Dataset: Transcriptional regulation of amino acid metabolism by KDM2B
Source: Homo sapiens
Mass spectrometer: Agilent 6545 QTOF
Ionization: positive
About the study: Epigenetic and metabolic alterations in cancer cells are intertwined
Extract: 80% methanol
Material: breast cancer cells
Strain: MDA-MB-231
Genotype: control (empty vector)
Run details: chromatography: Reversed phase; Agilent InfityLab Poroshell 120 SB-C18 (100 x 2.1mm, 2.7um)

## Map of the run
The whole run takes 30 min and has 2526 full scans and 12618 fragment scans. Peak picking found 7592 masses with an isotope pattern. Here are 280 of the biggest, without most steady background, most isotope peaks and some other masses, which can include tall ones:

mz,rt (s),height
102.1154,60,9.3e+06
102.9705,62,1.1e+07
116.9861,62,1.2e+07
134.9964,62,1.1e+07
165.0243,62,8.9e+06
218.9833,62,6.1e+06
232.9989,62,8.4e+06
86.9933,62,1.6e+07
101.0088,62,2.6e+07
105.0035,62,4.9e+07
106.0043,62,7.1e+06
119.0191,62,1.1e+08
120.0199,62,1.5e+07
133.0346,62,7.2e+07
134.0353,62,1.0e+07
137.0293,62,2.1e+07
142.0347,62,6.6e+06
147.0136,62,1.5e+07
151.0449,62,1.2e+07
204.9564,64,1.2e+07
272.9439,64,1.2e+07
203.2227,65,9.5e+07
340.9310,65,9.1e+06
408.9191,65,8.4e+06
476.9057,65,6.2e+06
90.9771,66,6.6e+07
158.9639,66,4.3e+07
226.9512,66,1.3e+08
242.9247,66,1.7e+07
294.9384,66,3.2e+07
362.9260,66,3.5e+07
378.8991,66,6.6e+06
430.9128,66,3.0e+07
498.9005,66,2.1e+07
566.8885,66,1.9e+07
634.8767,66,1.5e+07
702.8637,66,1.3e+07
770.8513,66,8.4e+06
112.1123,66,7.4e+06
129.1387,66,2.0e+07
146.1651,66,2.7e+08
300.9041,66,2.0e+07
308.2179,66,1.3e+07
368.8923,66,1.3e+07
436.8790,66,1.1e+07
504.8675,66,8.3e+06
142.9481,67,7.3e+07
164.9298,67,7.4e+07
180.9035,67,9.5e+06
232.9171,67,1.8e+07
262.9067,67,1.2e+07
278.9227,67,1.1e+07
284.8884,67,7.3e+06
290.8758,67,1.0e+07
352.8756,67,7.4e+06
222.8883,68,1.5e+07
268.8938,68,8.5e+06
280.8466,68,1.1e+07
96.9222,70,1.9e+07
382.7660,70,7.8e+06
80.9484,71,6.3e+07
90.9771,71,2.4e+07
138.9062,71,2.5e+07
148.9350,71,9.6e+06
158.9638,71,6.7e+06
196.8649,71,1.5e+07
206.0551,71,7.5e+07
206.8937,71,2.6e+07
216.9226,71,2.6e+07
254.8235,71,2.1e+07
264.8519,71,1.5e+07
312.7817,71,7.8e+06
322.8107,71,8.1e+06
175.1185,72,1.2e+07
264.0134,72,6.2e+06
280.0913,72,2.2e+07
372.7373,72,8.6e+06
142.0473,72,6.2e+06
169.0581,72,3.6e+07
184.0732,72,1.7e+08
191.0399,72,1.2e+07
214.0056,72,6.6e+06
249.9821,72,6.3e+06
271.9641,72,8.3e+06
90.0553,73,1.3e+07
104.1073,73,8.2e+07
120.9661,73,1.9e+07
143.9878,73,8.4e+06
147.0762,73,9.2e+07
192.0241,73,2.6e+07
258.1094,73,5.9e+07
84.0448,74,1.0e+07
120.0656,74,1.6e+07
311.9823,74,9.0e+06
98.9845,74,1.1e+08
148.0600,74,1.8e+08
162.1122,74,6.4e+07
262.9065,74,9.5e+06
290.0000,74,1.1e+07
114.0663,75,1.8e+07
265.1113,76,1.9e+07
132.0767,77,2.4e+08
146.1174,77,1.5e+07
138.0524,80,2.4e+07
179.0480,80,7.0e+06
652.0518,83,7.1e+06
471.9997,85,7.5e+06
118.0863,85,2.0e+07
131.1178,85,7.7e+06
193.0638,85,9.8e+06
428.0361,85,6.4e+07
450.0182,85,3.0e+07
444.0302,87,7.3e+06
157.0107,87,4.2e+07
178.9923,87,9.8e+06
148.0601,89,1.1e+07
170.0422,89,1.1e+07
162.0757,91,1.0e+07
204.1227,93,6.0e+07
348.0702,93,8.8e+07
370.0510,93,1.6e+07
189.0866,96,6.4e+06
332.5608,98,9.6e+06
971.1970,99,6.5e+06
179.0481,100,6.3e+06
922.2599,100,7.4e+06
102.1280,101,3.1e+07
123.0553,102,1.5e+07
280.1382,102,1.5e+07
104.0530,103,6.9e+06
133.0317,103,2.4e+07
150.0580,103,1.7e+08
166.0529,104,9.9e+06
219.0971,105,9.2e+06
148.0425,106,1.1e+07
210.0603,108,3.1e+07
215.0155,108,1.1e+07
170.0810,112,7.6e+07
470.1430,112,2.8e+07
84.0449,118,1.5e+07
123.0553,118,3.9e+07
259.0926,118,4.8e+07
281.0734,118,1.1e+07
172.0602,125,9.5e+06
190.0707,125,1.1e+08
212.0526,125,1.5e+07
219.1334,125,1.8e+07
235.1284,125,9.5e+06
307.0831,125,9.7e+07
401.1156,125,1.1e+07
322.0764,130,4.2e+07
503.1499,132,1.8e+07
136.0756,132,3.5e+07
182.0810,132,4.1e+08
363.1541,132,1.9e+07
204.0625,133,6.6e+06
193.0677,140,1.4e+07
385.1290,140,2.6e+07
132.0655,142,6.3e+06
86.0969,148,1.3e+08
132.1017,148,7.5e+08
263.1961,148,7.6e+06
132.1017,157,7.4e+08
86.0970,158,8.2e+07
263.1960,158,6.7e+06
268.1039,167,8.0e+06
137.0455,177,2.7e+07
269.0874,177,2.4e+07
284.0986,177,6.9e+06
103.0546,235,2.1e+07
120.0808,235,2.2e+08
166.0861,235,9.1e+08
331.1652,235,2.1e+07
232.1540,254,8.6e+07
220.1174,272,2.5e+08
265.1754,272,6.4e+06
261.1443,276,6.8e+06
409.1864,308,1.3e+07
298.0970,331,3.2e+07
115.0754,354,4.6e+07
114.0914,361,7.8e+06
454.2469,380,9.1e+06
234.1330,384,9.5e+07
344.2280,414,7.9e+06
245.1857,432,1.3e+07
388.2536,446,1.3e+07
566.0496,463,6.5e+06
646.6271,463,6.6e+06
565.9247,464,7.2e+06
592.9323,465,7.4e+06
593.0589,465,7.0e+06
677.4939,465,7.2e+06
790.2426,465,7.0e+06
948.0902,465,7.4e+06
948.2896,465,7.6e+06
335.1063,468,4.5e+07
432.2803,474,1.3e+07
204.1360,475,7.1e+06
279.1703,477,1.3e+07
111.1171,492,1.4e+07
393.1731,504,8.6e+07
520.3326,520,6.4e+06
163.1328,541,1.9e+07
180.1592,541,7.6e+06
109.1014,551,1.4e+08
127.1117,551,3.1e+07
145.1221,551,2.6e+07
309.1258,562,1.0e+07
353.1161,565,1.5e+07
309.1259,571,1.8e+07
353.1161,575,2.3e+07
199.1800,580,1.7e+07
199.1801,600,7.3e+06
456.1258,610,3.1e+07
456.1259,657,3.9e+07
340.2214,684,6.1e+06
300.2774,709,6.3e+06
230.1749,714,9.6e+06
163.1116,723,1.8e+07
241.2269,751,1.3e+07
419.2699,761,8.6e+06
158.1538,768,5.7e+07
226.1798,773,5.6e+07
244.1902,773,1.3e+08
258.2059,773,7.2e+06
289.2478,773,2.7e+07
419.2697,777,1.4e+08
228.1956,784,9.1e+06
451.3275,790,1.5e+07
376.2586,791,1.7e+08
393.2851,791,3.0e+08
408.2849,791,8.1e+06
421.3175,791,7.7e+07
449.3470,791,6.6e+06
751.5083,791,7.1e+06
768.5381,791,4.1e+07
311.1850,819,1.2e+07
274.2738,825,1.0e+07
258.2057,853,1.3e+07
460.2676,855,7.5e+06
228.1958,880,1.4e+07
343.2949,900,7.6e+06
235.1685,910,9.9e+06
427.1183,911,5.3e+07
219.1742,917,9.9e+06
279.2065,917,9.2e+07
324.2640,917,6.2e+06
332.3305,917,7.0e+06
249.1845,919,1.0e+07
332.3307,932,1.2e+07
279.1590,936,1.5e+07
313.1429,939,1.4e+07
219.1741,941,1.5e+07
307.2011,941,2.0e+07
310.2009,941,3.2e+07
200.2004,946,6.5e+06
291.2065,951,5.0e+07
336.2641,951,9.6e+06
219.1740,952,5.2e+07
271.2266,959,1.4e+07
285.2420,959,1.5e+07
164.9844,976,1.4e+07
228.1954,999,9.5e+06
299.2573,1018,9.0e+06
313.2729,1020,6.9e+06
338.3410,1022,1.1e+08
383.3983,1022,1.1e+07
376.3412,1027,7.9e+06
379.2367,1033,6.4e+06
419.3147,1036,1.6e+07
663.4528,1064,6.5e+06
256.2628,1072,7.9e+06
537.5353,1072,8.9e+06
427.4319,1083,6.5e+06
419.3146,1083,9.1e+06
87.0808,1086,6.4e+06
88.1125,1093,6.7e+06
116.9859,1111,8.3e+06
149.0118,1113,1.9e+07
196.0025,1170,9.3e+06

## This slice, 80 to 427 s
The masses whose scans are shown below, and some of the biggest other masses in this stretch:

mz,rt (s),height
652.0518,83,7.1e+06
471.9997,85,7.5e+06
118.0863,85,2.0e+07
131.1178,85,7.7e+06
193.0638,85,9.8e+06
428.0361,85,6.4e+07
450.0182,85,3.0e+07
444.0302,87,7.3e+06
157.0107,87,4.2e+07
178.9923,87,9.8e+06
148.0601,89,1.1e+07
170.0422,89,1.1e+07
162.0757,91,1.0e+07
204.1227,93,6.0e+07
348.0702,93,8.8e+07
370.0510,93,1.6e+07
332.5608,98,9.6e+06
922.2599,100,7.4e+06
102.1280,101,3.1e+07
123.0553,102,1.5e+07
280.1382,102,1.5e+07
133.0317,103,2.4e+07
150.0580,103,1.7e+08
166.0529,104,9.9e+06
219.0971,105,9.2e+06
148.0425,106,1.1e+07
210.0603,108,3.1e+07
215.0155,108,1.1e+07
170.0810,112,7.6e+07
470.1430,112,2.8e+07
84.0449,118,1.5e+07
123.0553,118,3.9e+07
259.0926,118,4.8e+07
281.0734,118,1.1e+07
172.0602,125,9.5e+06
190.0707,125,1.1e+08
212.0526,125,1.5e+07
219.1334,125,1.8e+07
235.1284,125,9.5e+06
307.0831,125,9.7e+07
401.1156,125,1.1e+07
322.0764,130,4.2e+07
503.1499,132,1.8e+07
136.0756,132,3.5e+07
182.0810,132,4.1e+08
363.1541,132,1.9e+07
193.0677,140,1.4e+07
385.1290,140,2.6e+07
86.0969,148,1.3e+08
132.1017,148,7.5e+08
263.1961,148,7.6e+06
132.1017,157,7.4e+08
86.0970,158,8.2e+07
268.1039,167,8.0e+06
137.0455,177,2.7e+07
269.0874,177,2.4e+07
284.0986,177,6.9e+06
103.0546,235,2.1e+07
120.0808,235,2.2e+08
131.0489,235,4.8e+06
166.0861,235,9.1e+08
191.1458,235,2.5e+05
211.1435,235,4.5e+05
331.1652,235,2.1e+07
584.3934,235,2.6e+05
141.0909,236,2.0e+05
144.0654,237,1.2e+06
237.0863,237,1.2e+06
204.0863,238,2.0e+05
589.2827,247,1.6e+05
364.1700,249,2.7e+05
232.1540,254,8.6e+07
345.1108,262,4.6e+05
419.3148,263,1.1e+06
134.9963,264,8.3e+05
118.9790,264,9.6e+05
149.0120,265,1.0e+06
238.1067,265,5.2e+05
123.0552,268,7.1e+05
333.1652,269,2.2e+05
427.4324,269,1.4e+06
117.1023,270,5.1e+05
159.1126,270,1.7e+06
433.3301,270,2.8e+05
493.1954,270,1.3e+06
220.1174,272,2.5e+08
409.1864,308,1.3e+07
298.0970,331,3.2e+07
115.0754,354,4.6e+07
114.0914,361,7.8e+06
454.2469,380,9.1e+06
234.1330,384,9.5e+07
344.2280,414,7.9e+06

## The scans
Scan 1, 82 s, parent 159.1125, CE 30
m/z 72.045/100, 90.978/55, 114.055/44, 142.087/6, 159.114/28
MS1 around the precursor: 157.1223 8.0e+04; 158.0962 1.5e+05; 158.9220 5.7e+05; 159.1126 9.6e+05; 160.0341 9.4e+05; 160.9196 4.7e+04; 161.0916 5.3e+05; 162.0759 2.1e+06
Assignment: C7H15N2O2+; most likely C7H14N2O2 as [M+H]+. No structure assigned. (p = 0.91).
Ranked candidates for C7H14N2O2 [M+H]+:
N,N-dimethylmorpholine-4-carboxamide, CN(C)C(=O)N1CCOCC1, p=54%
none of these, p=46%
Peak assignments:
72.045 C3H6NO+ (C4H9NO lost)
114.055 C5H8NO2+ (C2H7N lost)
142.087 C7H12NO2+ (NH3 lost)
159.114 precursor

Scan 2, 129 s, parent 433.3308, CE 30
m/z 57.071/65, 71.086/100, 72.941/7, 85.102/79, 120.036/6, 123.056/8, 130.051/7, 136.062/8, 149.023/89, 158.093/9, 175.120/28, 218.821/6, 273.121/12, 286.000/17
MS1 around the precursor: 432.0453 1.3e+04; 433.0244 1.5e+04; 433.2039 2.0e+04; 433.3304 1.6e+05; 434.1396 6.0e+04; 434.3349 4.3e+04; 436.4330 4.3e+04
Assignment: [M+H]+ of C27H44O4; a weak lead is CCCCCCCCCCOC(=O)c1ccccc1C(=O)OCCC(C)CC(C)(C)C or something close to it. (p = 0.52). Likely class: Benzene and substituted derivatives. This scan alone may not settle the call.
Peak assignments:
57.071 C4H9+
71.086 C5H11+
85.102 C6H13+

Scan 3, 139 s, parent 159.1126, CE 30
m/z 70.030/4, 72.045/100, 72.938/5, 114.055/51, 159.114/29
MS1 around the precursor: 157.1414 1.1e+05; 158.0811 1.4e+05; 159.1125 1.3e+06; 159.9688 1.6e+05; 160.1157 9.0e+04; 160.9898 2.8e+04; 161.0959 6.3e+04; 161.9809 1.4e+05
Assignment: [M+H]+ of C7H14N2O2; a weak lead is N,N-dimethylmorpholine-4-carboxamide, CN(C)C(=O)N1CCOCC1 or something close to it. (p = 0.51).
Ranked candidates for C7H14N2O2 [M+H]+:
N,N-dimethylmorpholine-4-carboxamide, CN(C)C(=O)N1CCOCC1, p=40%
none of these, p=60%
Peak assignments:
70.030 C3H4NO+ (C4H11NO lost)
72.045 C3H6NO+ (C4H9NO lost)
114.055 C5H8NO2+ (C2H7N lost)
159.114 precursor

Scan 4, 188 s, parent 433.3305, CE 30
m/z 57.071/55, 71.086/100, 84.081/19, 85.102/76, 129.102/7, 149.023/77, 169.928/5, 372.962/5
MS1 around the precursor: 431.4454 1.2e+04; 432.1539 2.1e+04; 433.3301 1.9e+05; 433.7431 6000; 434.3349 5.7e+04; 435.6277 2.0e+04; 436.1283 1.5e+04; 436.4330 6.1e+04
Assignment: Small ions: 129.102 C6H13N2O+, 85.102 C6H13+, 84.081 C5H10N+, 71.086 C5H11+. Often a marker: 84.081 (lysine or pipecolate immonium); isomers are possible.

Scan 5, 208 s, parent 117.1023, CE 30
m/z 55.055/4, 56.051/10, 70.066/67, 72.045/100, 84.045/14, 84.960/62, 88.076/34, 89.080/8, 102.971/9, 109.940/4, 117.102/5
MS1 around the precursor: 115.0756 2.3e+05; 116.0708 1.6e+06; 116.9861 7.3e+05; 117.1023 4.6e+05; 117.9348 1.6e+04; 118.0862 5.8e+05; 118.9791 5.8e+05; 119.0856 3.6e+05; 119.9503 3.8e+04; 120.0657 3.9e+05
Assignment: C5H13N2O+; most likely C5H12N2O as [M+H]+. No structure assigned. (p = 0.90) The spectrum may be mixed.
Ranked candidates for C5H12N2O [M+H]+:
Tetramethylurea, CN(C)C(=O)N(C)C, p=39%
none of these, p=61%
Peak assignments:
55.055 C4H7+ (CH6N2O lost)
56.051 C3H6N+ (C2H7NO lost)
70.066 C4H8N+ (CH5NO lost)
72.045 C3H6NO+ (C2H7N lost)
88.076 C4H10NO+ (CH3N lost)
117.102 precursor

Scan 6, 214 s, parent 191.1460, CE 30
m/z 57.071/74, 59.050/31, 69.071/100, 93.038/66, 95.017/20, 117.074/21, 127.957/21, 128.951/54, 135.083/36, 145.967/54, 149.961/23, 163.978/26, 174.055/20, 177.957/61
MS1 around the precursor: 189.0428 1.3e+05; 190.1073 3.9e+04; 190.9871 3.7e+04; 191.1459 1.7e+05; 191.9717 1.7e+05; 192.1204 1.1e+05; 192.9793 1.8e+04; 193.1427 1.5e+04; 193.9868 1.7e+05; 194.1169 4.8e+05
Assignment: Unknown.

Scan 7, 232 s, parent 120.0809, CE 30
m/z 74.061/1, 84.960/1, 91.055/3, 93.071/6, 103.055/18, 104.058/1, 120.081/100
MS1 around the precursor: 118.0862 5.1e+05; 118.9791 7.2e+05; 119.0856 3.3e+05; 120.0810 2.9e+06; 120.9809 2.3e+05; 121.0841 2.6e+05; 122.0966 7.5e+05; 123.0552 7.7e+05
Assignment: The ion is C8H10N+. May be an in-source fragment. (p = 1.00).
Peak assignments:
91.055 C7H7+ (CH3N lost)
93.071 C7H9+ (HCN lost)
103.055 C8H7+ (NH3 lost)
120.081 precursor

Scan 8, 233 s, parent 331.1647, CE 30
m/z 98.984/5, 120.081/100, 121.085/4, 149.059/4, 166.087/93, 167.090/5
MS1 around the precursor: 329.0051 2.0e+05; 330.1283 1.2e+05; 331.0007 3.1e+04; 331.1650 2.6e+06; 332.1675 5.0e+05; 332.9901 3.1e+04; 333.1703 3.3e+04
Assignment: The ion is C18H23N2O4+. (p = 1.00). Likely class: Carboxylic acids and derivatives.
Peak assignments:
120.081 C8H10N+
149.059 C9H9O2+
166.087 C9H12NO2+

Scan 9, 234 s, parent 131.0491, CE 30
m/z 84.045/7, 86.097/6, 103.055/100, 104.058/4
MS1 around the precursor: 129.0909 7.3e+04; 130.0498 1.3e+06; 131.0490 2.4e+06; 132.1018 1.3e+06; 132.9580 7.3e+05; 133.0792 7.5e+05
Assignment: The ion is C9H7O+. (p = 1.00).
Peak assignments:
103.055 C8H7+ (CO lost)

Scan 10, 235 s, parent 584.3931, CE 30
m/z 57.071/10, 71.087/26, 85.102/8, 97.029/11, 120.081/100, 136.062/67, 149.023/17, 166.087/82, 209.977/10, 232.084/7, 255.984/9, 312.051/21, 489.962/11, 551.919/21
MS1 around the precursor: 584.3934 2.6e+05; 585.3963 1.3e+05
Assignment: Small ions: 149.023 C8H5O3+, 136.062 C5H6N5+, 120.081 C8H10N+, 97.029 C5H5O2+, 85.102 C6H13+. Often a marker: 149.023 (phthalate), 136.062 (protonated adenine), 120.081 (phenylalanine immonium); isomers are possible.

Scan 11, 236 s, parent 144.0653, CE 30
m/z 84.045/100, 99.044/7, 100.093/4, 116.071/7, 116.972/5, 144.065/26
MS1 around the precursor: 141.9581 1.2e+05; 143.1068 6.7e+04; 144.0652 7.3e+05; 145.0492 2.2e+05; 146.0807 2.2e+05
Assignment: The ion is C6H10NO3+. (p = 1.00).
Ranked candidates:
Methyl L-pyroglutamate, COC(=O)C1CCC(O)=N1 as [M+H]+, p=6%
methyl glutamate, COC(=O)C(N)CCC(=O)O as [M+H-H2O]+, p=6%
Glutamic acid gamma methyl ester, COC(=O)CCC(N)C(=O)O as [M+H-H2O]+, p=6%
none of these, p=82%
Peak assignments:
84.045 C4H6NO+ (C2H4O2 lost)
99.044 C5H7O2+ (CH3NO lost)
116.071 C5H10NO2+ (CO lost)
144.065 precursor

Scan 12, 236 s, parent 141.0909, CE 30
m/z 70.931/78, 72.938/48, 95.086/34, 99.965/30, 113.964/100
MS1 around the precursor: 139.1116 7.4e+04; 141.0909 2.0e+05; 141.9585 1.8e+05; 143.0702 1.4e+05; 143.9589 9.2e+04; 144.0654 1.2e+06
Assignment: Tentative composition C8H13O2+. Some main peaks are unassigned, so the spectrum may be mixed.

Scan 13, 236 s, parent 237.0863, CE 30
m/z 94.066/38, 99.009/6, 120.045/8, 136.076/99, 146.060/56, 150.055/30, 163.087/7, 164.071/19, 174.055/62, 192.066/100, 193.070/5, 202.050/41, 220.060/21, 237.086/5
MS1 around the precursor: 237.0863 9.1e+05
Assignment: C11H12N2O4, seen as [M+H]+. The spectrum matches Formylkynurenine, NC(CC(=O)c1ccccc1NC=O)C(=O)O (MSI level 2). Belongs to Organic oxygen compounds > Organooxygen compounds.
Peak assignments:
94.066 C6H8N+
99.009 C4H3O3+
120.045 C7H6NO+
136.076 C8H10NO+
146.060 C9H8NO+ (C2H5NO3 lost)
150.055 C8H8NO2+ (C3H5NO2 lost)
163.087 C9H11N2O+ (C2H2O3 lost)
164.071 C9H10NO2+ (C2H3NO2 lost)
192.066 C10H10NO3+ (CH3NO lost)
202.050 C11H8NO3+ (H2O + NH3 lost)
237.086 precursor

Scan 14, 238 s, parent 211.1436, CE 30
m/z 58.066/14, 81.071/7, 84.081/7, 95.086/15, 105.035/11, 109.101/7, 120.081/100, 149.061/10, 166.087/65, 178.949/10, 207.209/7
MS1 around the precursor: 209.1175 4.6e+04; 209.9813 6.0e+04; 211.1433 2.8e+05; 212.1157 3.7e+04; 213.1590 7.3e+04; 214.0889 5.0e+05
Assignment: The ion is C11H19N2O2+. (p = 1.00).
Peak assignments:
58.066 C3H8N+
81.071 C6H9+
84.081 C5H10N+
95.086 C7H11+
105.035 C7H5O+
109.101 C8H13+
120.081 C8H10N+ (C3H9NO2 lost)
166.087 C9H12NO2+ (C2H7N lost)

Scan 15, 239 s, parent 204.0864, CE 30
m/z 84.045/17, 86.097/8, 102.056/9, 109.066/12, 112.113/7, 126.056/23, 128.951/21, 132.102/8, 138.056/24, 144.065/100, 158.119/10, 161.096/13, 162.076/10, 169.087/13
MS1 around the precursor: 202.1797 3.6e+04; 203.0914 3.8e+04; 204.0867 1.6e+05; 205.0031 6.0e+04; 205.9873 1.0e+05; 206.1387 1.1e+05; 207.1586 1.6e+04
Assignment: C8H14NO5+; most likely C8H13NO5 as [M+H]+. No structure assigned. (p = 0.81).
Ranked candidates for C8H13NO5 [M+H]+:
N2-Acetyl-aminoadipate, CC(=O)NC(CCCC(=O)O)C(=O)O, p=21%
none of these, p=79%
Peak assignments:
84.045 C4H6NO+
86.097 C5H12N+
102.056 C4H8NO2+
109.066 C7H9O+ (CH5NO4 lost)
126.056 C6H8NO2+ (C2H6O3 lost)
132.102 C6H14NO2+ (C2O3 lost)
138.056 C7H8NO2+
144.065 C6H10NO3+ (C2H4O2 lost)
162.076 C6H12NO4+ (C2H2O lost)

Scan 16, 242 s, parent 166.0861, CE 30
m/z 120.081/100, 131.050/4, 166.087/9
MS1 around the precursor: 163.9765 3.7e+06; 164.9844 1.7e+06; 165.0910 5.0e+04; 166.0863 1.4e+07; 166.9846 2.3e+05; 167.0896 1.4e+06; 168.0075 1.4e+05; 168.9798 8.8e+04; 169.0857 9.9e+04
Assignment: [M+H]+ of Phenylalanine (C9H11NO2); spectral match. c1cccc(CC(N)C(=O)O)c1. (Organic acids and derivatives / Carboxylic acids and derivatives).
Peak assignments:
120.081 C8H10N+ (CH2O2 lost)
131.050 C9H7O+ (H2O + NH3 lost)
166.087 precursor

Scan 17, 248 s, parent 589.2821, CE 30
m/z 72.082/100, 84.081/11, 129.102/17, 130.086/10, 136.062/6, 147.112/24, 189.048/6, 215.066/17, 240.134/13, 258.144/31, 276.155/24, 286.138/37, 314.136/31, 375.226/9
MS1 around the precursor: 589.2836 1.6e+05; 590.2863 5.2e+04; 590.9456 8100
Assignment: Small ions: 136.062 C5H6N5+, 129.102 C6H13N2O+, 84.081 C5H10N+.

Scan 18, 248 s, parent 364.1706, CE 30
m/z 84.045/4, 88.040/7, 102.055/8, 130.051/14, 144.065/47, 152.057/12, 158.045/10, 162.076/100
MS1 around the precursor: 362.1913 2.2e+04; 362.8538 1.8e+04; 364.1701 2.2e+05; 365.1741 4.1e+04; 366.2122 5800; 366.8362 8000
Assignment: Small ions: 158.045 C6H8NO4+, 130.051 C5H8NO3+, 102.055 C4H8NO2+, 88.040 C3H6NO2+.

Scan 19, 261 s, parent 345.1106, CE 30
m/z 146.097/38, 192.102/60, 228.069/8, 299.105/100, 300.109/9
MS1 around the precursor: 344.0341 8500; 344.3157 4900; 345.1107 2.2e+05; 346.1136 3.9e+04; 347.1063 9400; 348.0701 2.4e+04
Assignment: C14H21N2O6S+; most likely C14H20N2O6S as [M+H]+. No structure assigned.

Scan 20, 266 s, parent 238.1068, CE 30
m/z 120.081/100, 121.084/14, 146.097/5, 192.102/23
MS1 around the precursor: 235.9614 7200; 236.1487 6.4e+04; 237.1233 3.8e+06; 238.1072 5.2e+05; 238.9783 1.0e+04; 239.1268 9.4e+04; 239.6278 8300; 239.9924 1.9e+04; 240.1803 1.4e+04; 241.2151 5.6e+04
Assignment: Tentatively N-lactoyl-phenylalanine, CC(O)C(=O)NC(Cc1ccccc1)C(=O)O (C12H15NO4, [M+H]+). (p = 0.55). Likely class: Carboxylic acids and derivatives.
Ranked candidates for C12H15NO4 [M+H]+:
N-lactoyl-phenylalanine, CC(O)C(=O)NC(Cc1ccccc1)C(=O)O, p=55%
none of these, p=45%
Peak assignments:
120.081 C8H10N+
146.097 C10H12N+ (C2H4O4 lost)
192.102 C11H14NO2+ (CH2O2 lost)

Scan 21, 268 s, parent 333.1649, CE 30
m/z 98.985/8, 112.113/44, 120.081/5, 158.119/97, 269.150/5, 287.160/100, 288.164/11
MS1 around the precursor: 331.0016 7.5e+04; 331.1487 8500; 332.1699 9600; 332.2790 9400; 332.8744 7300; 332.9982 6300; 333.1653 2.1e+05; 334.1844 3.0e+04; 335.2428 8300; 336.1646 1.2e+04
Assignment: C14H25N2O7+; most likely C14H24N2O7 as [M+H]+. No structure assigned. (p = 0.99). Likely class: Carboxylic acids and derivatives.
Ranked candidates for C14H24N2O7 [M+H]+:
CC(C)CC(NC(C)C(=O)NC(CCC(=O)O)C(=O)O)C(=O)O (in silico), p=12%
CCC(C)C(NC(C)C(=O)NC(CCC(=O)O)C(=O)O)C(=O)O (in silico), p=5%
none of these, p=83%
Peak assignments:
112.113 C7H14N+
120.081 C8H10N+
158.119 C8H16NO2+
269.150 C13H21N2O4+ (CH2O2 + H2O lost)

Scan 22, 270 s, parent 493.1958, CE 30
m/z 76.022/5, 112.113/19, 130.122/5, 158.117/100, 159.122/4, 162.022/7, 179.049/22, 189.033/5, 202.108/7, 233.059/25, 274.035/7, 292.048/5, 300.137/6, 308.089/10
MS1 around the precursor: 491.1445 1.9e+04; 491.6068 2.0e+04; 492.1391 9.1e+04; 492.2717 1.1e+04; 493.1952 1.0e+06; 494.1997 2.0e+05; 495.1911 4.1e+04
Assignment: Tentative composition C19H33N4O9S+. (p = 0.68).
Peak assignments:
76.022 C2H6NS+
112.113 C7H14N+
130.122 C7H16NO+
189.033 C6H9N2O3S+
202.108 C9H16NO4+
274.035 C5H12N3O8S+

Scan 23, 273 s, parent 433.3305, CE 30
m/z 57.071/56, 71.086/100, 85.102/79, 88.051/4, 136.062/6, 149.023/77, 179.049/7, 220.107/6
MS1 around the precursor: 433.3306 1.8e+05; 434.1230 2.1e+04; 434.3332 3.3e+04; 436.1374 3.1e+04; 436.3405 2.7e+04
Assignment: C27H45O4+; most likely C27H44O4 as [M+H]+. No structure assigned. (p = 0.92). Likely class: Benzene and substituted derivatives.
Ranked candidates for C27H44O4 [M+H]+:
CC(C)CCCCCCCOC(=O)c1ccccc1C(=O)OCCCCCCC(C)C, p=14%
2-O-decyl 1-O-nonyl benzene-1,2-dicarboxylate, CCCCCCCCCCOC(=O)c1ccccc1C(=O)OCCCCCCCCC, p=9%
none of these, p=77%
Peak assignments:
57.071 C4H9+
71.086 C5H11+
85.102 C6H13+
149.023 C8H5O3+

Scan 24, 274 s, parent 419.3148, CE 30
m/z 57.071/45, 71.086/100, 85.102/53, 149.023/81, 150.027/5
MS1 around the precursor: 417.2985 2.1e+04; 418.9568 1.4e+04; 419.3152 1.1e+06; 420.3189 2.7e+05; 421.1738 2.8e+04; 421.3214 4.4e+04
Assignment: Small ions: 85.102 C6H13+, 71.086 C5H11+.

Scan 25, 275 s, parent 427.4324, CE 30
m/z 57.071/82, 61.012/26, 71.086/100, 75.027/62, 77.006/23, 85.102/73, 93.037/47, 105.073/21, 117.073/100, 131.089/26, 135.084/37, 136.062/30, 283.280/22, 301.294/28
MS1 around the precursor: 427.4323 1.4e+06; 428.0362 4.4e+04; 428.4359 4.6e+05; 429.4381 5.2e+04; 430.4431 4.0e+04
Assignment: Small ions: 136.062 C5H6N5+, 85.102 C6H13+, 71.086 C5H11+. Often a marker: 136.062 (protonated adenine); isomers are possible.

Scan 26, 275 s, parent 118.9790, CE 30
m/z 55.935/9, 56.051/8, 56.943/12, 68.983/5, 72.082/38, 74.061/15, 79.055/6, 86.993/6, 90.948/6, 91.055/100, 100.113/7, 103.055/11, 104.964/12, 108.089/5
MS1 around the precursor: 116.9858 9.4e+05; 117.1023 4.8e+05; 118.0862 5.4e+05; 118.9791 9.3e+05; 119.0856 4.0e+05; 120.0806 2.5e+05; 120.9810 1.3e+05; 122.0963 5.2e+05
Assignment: Not annotated.

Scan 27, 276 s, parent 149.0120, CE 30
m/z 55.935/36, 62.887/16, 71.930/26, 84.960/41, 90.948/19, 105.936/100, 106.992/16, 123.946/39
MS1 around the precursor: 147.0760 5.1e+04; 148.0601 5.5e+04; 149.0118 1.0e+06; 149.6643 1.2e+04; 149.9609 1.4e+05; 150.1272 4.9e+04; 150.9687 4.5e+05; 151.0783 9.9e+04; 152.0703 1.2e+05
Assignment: Likely inorganic or metal-containing ion. (p = 0.80)

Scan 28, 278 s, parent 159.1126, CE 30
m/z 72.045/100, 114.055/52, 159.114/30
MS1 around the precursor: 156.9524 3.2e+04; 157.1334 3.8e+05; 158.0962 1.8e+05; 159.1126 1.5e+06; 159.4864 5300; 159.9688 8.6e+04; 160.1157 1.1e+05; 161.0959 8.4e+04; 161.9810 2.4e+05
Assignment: [M+H]+ of C7H14N2O2; a weak lead is N,N-dimethylmorpholine-4-carboxamide, CN(C)C(=O)N1CCOCC1 or something close to it. (p = 0.51).
Ranked candidates for C7H14N2O2 [M+H]+:
N,N-dimethylmorpholine-4-carboxamide, CN(C)C(=O)N1CCOCC1, p=40%
none of these, p=60%
Peak assignments:
72.045 C3H6NO+ (C4H9NO lost)
114.055 C5H8NO2+ (C2H7N lost)
159.114 precursor

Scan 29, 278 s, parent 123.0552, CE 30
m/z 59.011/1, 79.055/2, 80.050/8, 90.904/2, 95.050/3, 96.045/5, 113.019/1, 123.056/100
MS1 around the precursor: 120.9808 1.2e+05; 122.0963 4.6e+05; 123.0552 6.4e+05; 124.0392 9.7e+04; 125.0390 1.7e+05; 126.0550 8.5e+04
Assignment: Likely Nicotinamide, NC(=O)c1cccnc1 or a close isomer (C6H6N2O, [M+H]+). (p = 0.72). Likely class: Pyridines and derivatives.
Ranked candidates for C6H6N2O [M+H]+:
Nicotinamide, NC(=O)c1cccnc1, p=44%
Isonicotinamide, NC(=O)c1ccncc1, p=5%
none of these, p=51%
Peak assignments:
80.050 C5H6N+ (HNCO lost)
96.045 C5H6NO+ (HCN lost)
123.056 precursor

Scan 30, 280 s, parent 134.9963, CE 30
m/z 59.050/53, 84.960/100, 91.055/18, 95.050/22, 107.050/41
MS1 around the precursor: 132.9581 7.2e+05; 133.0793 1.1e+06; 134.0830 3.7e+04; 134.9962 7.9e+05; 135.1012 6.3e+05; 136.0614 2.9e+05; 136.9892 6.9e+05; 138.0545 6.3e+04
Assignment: Unassigned.

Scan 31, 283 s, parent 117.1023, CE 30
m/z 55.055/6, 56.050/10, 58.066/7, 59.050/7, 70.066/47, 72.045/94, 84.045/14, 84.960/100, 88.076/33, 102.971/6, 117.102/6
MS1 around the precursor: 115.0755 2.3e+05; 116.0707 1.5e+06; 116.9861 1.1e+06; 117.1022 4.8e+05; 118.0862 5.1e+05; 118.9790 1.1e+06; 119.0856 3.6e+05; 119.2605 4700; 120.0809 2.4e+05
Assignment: C5H13N2O+; most likely C5H12N2O as [M+H]+. No structure assigned. (p = 0.90) The spectrum may be mixed.
Ranked candidates for C5H12N2O [M+H]+:
Tetramethylurea, CN(C)C(=O)N(C)C, p=39%
none of these, p=61%
Peak assignments:
55.055 C4H7+ (CH6N2O lost)
56.050 C3H6N+ (C2H7NO lost)
58.066 C3H8N+ (C2H5NO lost)
59.050 C3H7O+ (C2H6N2 lost)
70.066 C4H8N+ (CH5NO lost)
72.045 C3H6NO+ (C2H7N lost)
88.076 C4H10NO+ (CH3N lost)
117.102 precursor

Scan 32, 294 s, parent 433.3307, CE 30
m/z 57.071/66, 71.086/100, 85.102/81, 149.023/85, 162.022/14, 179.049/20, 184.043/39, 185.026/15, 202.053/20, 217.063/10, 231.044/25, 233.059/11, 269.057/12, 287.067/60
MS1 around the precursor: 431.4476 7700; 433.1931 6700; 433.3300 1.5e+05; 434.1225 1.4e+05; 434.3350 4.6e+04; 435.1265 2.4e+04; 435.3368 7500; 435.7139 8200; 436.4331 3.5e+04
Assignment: C27H45O4+; most likely C27H44O4 as [M+H]+. No structure assigned. (p = 0.85) Likely class: Benzene and substituted derivatives. This scan alone may not settle the call. The spectrum may be mixed.
Ranked candidates for C27H44O4 [M+H]+:
CC(C)CCCCCCCOC(=O)c1ccccc1C(=O)OCCCCCCC(C)C, p=12%
2-O-decyl 1-O-nonyl benzene-1,2-dicarboxylate, CCCCCCCCCCOC(=O)c1ccccc1C(=O)OCCCCCCCCC, p=8%
none of these, p=80%
Peak assignments:
57.071 C4H9+
71.086 C5H11+
85.102 C6H13+
149.023 C8H5O3+

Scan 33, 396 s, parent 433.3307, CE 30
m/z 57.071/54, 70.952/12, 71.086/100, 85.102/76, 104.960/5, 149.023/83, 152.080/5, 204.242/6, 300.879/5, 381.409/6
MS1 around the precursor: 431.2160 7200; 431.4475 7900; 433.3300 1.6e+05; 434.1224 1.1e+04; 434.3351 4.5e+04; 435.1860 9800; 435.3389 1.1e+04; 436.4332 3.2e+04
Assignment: C27H45O4+; most likely C27H44O4 as [M+H]+. No structure assigned. (p = 0.92). Likely class: Benzene and substituted derivatives.
Ranked candidates for C27H44O4 [M+H]+:
CC(C)CCCCCCCOC(=O)c1ccccc1C(=O)OCCCCCCC(C)C, p=14%
2-O-decyl 1-O-nonyl benzene-1,2-dicarboxylate, CCCCCCCCCCOC(=O)c1ccccc1C(=O)OCCCCCCCCC, p=9%
none of these, p=77%
Peak assignments:
57.071 C4H9+
71.086 C5H11+
85.102 C6H13+
149.023 C8H5O3+

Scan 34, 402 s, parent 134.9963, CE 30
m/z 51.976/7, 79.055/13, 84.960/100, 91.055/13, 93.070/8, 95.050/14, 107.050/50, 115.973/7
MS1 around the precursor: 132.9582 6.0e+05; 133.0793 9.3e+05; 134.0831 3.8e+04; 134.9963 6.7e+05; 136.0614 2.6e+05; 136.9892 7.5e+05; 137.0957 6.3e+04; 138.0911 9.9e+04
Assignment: No annotation.

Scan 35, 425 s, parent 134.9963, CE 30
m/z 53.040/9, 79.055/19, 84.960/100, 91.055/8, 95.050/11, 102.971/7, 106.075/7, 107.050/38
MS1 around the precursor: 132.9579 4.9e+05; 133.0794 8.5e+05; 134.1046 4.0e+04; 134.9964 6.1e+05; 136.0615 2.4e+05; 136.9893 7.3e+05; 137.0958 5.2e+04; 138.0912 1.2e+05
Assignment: Unassigned.

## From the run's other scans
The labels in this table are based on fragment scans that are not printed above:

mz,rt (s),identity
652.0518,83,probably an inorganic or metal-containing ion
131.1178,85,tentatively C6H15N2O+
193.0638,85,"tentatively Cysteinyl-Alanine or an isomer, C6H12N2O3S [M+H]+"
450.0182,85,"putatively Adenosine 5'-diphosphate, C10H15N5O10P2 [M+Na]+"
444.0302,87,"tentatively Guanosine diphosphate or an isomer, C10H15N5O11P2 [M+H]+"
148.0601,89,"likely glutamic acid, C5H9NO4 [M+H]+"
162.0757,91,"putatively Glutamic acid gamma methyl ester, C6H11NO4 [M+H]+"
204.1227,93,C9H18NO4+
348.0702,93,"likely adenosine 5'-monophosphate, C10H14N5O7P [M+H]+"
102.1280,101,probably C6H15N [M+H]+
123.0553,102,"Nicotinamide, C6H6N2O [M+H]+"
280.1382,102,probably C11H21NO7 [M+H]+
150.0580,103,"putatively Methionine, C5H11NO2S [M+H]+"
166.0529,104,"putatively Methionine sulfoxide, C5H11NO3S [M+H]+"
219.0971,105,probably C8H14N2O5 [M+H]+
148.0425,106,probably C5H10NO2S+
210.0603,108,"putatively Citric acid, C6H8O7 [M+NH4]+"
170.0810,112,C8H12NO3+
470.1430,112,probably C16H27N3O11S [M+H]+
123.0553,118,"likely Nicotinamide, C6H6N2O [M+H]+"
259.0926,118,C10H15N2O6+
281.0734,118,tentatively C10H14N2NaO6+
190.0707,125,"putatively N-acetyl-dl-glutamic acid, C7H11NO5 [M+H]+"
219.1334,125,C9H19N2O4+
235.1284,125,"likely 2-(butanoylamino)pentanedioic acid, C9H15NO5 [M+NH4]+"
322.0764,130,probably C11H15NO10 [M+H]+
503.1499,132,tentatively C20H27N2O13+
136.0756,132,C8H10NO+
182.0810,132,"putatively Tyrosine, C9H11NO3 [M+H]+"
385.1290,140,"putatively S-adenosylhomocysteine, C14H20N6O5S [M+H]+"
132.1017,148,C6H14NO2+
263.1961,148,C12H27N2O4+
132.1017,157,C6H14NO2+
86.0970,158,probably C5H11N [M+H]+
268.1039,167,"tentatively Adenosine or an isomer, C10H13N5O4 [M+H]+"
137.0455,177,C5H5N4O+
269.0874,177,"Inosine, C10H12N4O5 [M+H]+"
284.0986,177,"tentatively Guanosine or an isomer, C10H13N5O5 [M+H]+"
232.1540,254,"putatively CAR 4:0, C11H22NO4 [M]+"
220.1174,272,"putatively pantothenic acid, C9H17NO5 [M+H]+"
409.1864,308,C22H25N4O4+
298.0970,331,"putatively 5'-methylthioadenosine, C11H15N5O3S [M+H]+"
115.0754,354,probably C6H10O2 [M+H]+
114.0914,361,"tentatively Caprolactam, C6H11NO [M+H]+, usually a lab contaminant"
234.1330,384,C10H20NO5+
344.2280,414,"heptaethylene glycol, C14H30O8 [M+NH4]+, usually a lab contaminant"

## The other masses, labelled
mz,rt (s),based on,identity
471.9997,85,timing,probably [M+2Na-H]+ of the molecule that gives 450.0182 (putatively Adenosine 5'-diphosphate)
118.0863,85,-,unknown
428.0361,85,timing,probably [M+H]+ of the molecule that gives 450.0182 (putatively Adenosine 5'-diphosphate)
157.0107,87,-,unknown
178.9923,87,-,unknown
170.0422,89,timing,probably [M+Na]+ of the molecule that gives 148.0601 (likely glutamic acid)
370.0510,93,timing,probably [M+Na]+ of the molecule that gives 348.0702 (likely adenosine 5'-monophosphate)
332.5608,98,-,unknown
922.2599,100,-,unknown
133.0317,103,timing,probably [M+H-NH3]+ of the molecule that gives 150.0580 (putatively Methionine)
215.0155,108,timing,probably [M+Na]+ of the molecule that gives 210.0603 (putatively Citric acid)
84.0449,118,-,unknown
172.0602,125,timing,probably [M+H-H2O]+ of the molecule that gives 190.0707 (putatively N-acetyl-dl-glutamic acid)
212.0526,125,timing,probably [M+Na]+ of the molecule that gives 190.0707 (putatively N-acetyl-dl-glutamic acid)
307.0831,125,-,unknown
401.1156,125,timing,probably [2M+Na]+ of the molecule that gives 190.0707 (putatively N-acetyl-dl-glutamic acid)
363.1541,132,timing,probably [2M+H]+ of the molecule that gives 182.0810 (putatively Tyrosine)
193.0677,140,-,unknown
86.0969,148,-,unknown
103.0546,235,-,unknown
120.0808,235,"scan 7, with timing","C8H10N+, probably an in-source fragment of the molecule that gives 166.0861 (putatively Phenylalanine)"
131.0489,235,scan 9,C9H7O+
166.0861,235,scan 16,"putatively Phenylalanine, C9H11NO2 [M+H]+"
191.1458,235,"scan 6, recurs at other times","unknown (perhaps background, or a peak's tail)"
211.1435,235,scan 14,C11H19N2O2+
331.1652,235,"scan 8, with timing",probably [2M+H]+ of the molecule that gives 166.0861 (putatively Phenylalanine)
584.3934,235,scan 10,unknown
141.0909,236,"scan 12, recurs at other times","tentatively C8H13O2+ (the spectrum may be mixed) (perhaps background, or a peak's tail)"
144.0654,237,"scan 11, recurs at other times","C6H10NO3+ (perhaps background, or a peak's tail)"
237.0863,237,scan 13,"putatively Formylkynurenine, C11H12N2O4 [M+H]+"
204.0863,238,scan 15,probably C8H13NO5 [M+H]+
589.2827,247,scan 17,unknown
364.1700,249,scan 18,unknown
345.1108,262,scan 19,probably C14H20N2O6S [M+H]+
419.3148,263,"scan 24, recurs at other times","unknown (perhaps background, or a peak's tail)"
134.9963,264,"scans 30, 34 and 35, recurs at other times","unknown (perhaps background, or a peak's tail)"
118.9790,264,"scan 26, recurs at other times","unknown (perhaps background, or a peak's tail)"
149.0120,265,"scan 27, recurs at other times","probably an inorganic or metal-containing ion (perhaps background, or a peak's tail)"
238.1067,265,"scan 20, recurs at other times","tentatively N-lactoyl-phenylalanine, C12H15NO4 [M+H]+ (perhaps background, or a peak's tail)"
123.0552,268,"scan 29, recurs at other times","likely Nicotinamide or an isomer, C6H6N2O [M+H]+ (perhaps background, or a peak's tail)"
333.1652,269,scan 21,probably C14H24N2O7 [M+H]+
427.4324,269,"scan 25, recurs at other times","unknown (perhaps background, or a peak's tail)"
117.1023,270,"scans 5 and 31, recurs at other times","probably C5H12N2O [M+H]+ (the spectrum may be mixed) (perhaps background, or a peak's tail)"
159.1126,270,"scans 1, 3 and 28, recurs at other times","tentatively N,N-dimethylmorpholine-4-carboxamide or an isomer, C7H14N2O2 [M+H]+ (perhaps background, or a peak's tail)"
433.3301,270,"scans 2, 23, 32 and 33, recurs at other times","tentatively CCCCCCCCCCOC(=O)c1ccccc1C(=O)OCCC(C)CC(C)(C)C or an isomer, C27H44O4 [M+H]+, usually a lab contaminant (perhaps background, or a peak's tail)"
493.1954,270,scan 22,tentatively C19H33N4O9S+
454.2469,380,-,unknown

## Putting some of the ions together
- At 85 s, 3 masses probably come from one molecule, putatively Adenosine 5'-diphosphate (C10H15N5O10P2): 450.0182 [M+Na]+, 428.0361 [M+H]+ and 471.9997 [M+2Na-H]+.
- At 89 s, 2 masses probably come from one molecule, likely glutamic acid (C5H9NO4): 148.0601 [M+H]+ and 170.0422 [M+Na]+.
- At 93 s, 2 masses probably come from one molecule, likely adenosine 5'-monophosphate (C10H14N5O7P): 348.0702 [M+H]+ and 370.0510 [M+Na]+.
- At 103 s, 2 masses probably come from one molecule, putatively Methionine (C5H11NO2S): 150.0580 [M+H]+ and 133.0317 [M+H-NH3]+.
- At 108 s, 2 masses probably come from one molecule, putatively Citric acid (C6H8O7): 210.0603 [M+NH4]+ and 215.0155 [M+Na]+.
- At 125 s, 4 masses probably come from one molecule, putatively N-acetyl-dl-glutamic acid (C7H11NO5): 190.0707 [M+H]+, 212.0526 [M+Na]+, 172.0602 [M+H-H2O]+ and 401.1156 [2M+Na]+.
- At 132 s, 2 masses probably come from one molecule, putatively Tyrosine (C9H11NO3): 182.0810 [M+H]+ and 363.1541 [2M+H]+.
- At 235 s, 3 masses probably come from one molecule, putatively Phenylalanine (C9H11NO2): 166.0861 [M+H]+, 331.1652 [2M+H]+ and 120.0808 fragment.